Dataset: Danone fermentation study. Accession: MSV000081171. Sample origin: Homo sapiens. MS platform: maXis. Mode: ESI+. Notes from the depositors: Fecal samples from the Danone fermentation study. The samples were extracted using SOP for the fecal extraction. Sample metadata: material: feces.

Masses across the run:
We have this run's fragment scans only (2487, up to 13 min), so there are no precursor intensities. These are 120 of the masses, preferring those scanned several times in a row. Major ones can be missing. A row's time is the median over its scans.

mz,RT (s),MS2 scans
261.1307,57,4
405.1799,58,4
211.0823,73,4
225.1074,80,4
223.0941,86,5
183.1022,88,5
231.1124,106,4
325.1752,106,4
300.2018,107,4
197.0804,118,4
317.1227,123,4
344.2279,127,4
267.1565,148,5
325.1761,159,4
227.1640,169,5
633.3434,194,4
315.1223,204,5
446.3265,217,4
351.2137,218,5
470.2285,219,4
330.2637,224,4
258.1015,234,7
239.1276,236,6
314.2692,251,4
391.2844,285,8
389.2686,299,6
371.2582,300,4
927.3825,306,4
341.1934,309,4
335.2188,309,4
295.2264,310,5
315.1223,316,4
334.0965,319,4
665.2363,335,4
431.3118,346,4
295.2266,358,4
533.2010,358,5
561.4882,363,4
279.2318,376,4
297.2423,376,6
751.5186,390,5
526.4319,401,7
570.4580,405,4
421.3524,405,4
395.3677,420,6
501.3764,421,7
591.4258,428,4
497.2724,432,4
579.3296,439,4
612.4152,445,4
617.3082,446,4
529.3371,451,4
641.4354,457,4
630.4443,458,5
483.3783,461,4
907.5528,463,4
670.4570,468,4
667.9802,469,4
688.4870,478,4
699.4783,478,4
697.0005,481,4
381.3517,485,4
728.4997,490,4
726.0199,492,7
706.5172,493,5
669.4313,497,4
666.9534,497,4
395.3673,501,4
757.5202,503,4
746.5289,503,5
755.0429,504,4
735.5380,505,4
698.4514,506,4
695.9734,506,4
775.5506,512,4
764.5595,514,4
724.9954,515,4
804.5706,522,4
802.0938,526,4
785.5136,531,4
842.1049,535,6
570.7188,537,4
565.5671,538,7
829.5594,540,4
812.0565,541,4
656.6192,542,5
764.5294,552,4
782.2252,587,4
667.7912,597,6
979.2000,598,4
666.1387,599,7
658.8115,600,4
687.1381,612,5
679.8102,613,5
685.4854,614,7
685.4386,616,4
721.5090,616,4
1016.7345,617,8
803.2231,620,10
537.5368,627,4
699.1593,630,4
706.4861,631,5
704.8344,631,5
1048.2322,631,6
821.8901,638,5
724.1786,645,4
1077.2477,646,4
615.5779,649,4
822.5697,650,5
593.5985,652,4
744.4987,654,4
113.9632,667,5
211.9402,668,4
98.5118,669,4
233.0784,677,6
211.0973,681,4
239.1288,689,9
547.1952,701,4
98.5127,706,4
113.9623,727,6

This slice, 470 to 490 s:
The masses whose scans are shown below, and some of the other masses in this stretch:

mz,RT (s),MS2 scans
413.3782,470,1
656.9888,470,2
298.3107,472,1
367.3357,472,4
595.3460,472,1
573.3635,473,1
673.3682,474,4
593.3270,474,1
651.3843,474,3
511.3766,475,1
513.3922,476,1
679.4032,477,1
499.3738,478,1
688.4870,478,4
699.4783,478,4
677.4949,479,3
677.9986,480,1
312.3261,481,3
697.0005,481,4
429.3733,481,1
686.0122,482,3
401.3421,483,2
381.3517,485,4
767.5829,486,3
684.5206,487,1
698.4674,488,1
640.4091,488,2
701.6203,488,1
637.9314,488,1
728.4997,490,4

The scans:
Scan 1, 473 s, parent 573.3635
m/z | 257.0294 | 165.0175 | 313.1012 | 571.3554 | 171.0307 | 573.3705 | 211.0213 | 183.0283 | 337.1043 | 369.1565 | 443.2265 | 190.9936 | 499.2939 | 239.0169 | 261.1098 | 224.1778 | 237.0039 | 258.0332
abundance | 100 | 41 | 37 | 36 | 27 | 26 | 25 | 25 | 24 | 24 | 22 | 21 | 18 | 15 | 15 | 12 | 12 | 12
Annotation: Best ion formula, uncertain: C30H53O10+. A better scan would help confirm this.

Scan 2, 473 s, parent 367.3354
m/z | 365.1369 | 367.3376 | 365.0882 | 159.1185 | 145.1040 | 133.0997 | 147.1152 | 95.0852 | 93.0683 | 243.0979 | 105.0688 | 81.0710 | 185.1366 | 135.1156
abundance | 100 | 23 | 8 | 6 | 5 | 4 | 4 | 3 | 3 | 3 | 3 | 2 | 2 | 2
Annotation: Ion formula C27H43+; adduct and structure open. A better scan would help confirm this. Much of the strong signal is not assigned to this ion.

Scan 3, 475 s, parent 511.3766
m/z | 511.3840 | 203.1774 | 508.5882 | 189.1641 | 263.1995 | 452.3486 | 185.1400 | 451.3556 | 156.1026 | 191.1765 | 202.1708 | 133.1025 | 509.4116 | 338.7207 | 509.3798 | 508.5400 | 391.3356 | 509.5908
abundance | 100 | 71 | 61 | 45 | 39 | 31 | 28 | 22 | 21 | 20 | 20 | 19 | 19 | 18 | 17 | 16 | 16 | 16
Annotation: Neutral losses: C2H4O2 to 451.3556.

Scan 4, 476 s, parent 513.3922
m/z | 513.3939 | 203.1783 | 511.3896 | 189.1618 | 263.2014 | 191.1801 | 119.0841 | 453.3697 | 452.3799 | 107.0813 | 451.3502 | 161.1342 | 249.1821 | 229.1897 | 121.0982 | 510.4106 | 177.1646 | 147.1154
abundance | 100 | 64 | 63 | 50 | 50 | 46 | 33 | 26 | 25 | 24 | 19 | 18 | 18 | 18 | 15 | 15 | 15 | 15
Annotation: Ion formula C33H53O4+; adduct and structure open. A better scan would help confirm this.

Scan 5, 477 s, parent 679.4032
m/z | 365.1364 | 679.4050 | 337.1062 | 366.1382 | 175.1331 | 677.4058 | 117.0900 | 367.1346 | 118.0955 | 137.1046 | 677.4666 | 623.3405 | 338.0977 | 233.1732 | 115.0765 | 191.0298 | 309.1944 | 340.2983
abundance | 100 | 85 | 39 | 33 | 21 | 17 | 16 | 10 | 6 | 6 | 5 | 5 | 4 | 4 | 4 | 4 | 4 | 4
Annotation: Best ion formula, uncertain: C37H59O11+. A better scan would help confirm this.

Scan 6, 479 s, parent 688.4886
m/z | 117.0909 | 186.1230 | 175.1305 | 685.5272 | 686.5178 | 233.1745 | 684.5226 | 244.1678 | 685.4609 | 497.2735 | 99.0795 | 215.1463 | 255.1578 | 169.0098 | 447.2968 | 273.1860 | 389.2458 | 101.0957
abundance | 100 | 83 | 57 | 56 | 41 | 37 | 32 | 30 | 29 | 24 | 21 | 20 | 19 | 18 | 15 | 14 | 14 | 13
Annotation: Low-mass fragments fit 117.0909 C6H13O2+, 101.0957 C6H13O+.

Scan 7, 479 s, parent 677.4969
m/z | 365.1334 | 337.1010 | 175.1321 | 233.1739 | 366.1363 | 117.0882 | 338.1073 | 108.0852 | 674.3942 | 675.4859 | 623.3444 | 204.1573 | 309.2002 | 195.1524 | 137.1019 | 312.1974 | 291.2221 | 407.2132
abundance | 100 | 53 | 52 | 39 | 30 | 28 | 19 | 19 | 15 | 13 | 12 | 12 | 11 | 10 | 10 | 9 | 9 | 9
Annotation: Best ion formula, uncertain: C40H69O8+. A better scan would help confirm this.

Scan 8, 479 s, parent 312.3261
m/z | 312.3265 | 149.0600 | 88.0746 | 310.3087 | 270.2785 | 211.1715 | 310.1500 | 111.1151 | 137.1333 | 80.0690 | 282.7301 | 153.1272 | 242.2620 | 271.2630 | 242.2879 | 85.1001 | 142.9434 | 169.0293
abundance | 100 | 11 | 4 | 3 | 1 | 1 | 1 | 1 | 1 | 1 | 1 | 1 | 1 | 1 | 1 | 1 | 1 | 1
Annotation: Ion formula C20H42NO+; adduct and structure open. A better scan would help confirm this.

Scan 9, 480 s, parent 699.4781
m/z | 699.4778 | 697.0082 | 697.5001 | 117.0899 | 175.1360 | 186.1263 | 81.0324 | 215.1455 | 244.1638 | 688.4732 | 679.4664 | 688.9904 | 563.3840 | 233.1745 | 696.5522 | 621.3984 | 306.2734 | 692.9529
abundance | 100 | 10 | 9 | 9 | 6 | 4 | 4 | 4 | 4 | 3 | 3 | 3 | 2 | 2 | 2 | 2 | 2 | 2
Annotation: Best ion formula, uncertain: C40H68NaO8+. Another ion of the same compound would help confirm this.

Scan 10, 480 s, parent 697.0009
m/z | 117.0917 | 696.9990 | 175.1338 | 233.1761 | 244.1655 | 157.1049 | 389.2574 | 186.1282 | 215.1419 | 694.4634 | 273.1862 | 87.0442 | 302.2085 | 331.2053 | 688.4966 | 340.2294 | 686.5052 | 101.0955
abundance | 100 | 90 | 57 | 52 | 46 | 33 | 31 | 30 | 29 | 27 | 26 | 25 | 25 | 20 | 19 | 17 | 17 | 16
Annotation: Low-mass fragments fit 101.0955 C6H13O+, 87.0442 C4H7O2+.

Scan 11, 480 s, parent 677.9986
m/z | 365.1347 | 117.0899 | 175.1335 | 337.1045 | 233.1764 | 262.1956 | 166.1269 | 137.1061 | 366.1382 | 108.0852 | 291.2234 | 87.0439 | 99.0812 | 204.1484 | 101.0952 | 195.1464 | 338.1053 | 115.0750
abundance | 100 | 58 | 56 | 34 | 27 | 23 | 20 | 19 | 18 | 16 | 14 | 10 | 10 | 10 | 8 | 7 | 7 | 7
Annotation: Low-mass fragments fit 115.0750 C6H11O2+, 87.0439 C4H7O2+.

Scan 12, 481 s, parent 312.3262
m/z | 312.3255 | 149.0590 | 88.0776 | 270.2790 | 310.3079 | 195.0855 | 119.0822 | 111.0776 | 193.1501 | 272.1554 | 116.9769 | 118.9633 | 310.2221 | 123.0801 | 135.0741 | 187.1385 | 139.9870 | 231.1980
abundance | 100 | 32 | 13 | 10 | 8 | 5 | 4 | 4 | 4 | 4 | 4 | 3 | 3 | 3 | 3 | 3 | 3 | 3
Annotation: Ion formula C20H42NO+; adduct and structure open. A better scan would help confirm this.

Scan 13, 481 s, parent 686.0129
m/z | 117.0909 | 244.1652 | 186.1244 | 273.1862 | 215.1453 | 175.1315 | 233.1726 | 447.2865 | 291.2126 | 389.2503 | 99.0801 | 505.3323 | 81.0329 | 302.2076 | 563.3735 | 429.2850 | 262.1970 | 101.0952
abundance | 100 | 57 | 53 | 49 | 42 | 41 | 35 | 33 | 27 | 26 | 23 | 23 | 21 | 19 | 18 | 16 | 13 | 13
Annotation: Low-mass fragments fit 117.0909 C6H13O2+, 99.0801 C6H11O+, 81.0329 C5H5O+.

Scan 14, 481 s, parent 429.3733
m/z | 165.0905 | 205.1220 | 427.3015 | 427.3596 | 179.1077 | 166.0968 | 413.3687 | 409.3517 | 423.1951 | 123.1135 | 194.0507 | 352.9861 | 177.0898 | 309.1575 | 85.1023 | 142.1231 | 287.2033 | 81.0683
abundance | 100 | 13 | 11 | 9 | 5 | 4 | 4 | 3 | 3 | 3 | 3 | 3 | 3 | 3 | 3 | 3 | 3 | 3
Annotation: Best ion formula, uncertain: C29H49O2+. A better scan would help confirm this. Confidence 0.89.
Assigned peaks:
165.0905: C10H13O2+
205.1220: C13H17O2+

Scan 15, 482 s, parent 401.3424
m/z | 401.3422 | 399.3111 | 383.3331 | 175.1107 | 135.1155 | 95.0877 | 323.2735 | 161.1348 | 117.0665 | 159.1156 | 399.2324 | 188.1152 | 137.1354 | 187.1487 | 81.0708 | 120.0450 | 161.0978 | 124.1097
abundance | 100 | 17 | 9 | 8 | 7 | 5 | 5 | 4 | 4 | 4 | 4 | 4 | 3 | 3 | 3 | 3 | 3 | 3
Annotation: Ion formula C27H45O2+; adduct and structure open. A better scan would help confirm this.

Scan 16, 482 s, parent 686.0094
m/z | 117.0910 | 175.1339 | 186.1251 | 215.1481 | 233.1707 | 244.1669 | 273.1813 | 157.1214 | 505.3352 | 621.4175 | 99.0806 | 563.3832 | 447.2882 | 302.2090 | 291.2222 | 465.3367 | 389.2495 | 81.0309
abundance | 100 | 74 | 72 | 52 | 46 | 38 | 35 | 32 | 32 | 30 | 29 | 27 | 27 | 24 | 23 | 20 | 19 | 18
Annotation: Low-mass fragments fit 117.0910 C6H13O2+, 99.0806 C6H11O+.

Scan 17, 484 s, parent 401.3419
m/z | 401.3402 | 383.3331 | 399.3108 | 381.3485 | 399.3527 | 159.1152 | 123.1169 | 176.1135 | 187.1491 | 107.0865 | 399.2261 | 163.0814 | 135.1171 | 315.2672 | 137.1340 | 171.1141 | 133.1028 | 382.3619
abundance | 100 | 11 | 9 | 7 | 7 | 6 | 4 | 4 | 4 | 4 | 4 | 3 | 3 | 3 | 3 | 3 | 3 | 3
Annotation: Ion formula C27H45O2+; adduct and structure open. A better scan would help confirm this.

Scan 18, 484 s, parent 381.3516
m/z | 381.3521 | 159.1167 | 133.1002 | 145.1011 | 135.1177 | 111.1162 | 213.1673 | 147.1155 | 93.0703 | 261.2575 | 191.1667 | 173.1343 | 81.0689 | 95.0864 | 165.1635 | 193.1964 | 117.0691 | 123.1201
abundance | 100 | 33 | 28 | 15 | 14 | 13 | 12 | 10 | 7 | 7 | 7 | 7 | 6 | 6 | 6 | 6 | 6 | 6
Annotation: Best ion formula, uncertain: C28H45+. Confidence 0.80. Class: Steroids and steroid derivatives.
Assigned peaks:
81.0689: C6H9+
93.0703: C7H9+
111.1162: C8H15+
117.0691: C9H9+
133.1002: C10H13+
145.1011: C11H13+
147.1155: C11H15+
159.1167: C12H15+
165.1635: C12H21+
261.2575: C19H33+ (loss of C9H12)

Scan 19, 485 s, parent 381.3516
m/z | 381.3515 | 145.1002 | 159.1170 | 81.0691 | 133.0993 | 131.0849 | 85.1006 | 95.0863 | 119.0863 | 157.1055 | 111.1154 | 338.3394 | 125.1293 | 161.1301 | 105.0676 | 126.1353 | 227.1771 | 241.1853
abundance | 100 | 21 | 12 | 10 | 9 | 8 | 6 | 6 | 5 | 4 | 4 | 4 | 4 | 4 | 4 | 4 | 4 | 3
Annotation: Best ion formula, uncertain: C28H45+.

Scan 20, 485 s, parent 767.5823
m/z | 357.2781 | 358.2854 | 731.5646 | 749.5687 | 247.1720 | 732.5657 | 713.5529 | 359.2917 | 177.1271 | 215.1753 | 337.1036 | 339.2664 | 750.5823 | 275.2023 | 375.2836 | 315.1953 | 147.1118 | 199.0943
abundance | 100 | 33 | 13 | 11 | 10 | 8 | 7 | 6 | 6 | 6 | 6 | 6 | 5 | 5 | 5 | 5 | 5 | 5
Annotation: Tentatively CC(CCC(=O)OC(=O)CCC(C)C1CCC2C3C(O)CC4CC(O)CCC4(C)C3CCC12C)C1CCC2C3C(O)CC4CC(O)CCC4(C)C3CCC12C or a related isomer (C48H78O7, [M+H]+). Confidence 0.69. Class: Steroids and steroid derivatives. A better scan would help confirm this.
Assigned peaks:
177.1271: C12H17O+
315.1953: C20H27O3+
357.2781: C24H37O2+
358.2854: C24H38O2+•
749.5687: C48H77O6+ (loss of H2O)

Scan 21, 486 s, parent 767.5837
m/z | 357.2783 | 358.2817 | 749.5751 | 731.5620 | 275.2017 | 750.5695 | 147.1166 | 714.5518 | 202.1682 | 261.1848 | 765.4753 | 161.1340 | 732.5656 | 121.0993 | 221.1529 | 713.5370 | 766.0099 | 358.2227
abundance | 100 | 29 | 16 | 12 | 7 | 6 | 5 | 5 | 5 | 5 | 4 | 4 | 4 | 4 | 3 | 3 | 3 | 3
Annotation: Tentatively CC(CCC(=O)OC(=O)CCC(C)C1CCC2C3C(O)CC4CC(O)CCC4(C)C3CCC12C)C1CCC2C3C(O)CC4CC(O)CCC4(C)C3CCC12C or a related isomer (C48H78O7, [M+H]+). Confidence 0.69. Class: Steroids and steroid derivatives. A better scan would help confirm this.
Assigned peaks:
147.1166: C11H15+
261.1848: C17H25O2+
357.2783: C24H37O2+

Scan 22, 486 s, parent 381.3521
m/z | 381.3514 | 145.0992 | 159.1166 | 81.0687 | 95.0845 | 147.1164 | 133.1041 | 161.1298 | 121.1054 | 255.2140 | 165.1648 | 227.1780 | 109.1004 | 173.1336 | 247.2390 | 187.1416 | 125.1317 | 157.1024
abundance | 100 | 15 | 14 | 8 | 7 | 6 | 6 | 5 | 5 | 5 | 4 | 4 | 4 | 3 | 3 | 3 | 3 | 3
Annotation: Best ion formula, uncertain: C28H45+. A better scan would help confirm this.

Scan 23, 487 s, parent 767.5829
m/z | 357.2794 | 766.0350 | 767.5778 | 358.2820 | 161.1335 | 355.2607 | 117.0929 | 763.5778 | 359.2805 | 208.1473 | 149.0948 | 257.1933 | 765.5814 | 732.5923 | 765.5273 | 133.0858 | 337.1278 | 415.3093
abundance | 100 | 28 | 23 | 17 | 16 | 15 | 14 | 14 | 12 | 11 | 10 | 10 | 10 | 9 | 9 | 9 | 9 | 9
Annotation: Ion formula C48H79O7+; adduct and structure open. A better scan would help confirm this.

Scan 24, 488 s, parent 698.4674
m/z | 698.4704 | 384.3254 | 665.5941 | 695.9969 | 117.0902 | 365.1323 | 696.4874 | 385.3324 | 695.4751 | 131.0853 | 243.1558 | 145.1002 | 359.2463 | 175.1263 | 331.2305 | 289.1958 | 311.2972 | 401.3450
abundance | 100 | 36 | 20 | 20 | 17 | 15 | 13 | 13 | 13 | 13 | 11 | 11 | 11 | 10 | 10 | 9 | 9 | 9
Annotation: Low-mass fragments fit 131.0853 C10H11+.

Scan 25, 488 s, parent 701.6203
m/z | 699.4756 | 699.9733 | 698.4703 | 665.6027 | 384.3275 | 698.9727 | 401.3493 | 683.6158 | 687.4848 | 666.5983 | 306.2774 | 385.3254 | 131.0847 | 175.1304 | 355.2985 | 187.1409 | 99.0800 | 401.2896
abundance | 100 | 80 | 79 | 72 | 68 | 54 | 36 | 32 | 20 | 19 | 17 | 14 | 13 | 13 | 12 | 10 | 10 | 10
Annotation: Ion formula C44H81N2O4+; adduct and structure open. A better scan would help confirm this.

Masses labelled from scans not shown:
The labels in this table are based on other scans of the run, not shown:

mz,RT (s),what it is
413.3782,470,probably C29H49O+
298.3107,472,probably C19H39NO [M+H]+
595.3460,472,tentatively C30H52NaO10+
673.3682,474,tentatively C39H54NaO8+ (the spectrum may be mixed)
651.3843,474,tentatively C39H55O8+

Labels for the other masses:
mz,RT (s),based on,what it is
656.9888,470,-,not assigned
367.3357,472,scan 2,probably C27H43+ (the spectrum may be mixed)
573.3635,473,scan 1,tentatively C30H53O10+
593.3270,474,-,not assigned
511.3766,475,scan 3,not assigned
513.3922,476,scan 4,probably C33H53O4+
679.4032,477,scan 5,tentatively C37H59O11+
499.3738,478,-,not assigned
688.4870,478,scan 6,not assigned
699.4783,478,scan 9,tentatively C40H68NaO8+
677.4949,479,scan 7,tentatively C40H69O8+
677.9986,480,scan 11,not assigned
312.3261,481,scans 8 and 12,probably C20H42NO+
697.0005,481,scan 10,not assigned
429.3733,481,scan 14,tentatively C29H49O2+
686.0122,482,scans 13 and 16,not assigned
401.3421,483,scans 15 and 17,probably C27H45O2+
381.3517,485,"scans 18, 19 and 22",tentatively C28H45+
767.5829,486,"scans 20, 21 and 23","tentatively CC(CCC(=O)OC(=O)CCC(C)C1CCC2C3C(O)CC4CC(O)CCC4(C)C3CCC12C)C1CCC2C3C(O)CC4CC(O)CCC4(C)C3CCC12C or an isomer, C48H78O7 [M+H]+"
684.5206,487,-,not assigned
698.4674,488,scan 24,not assigned
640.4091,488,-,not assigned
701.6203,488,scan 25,probably C44H81N2O4+
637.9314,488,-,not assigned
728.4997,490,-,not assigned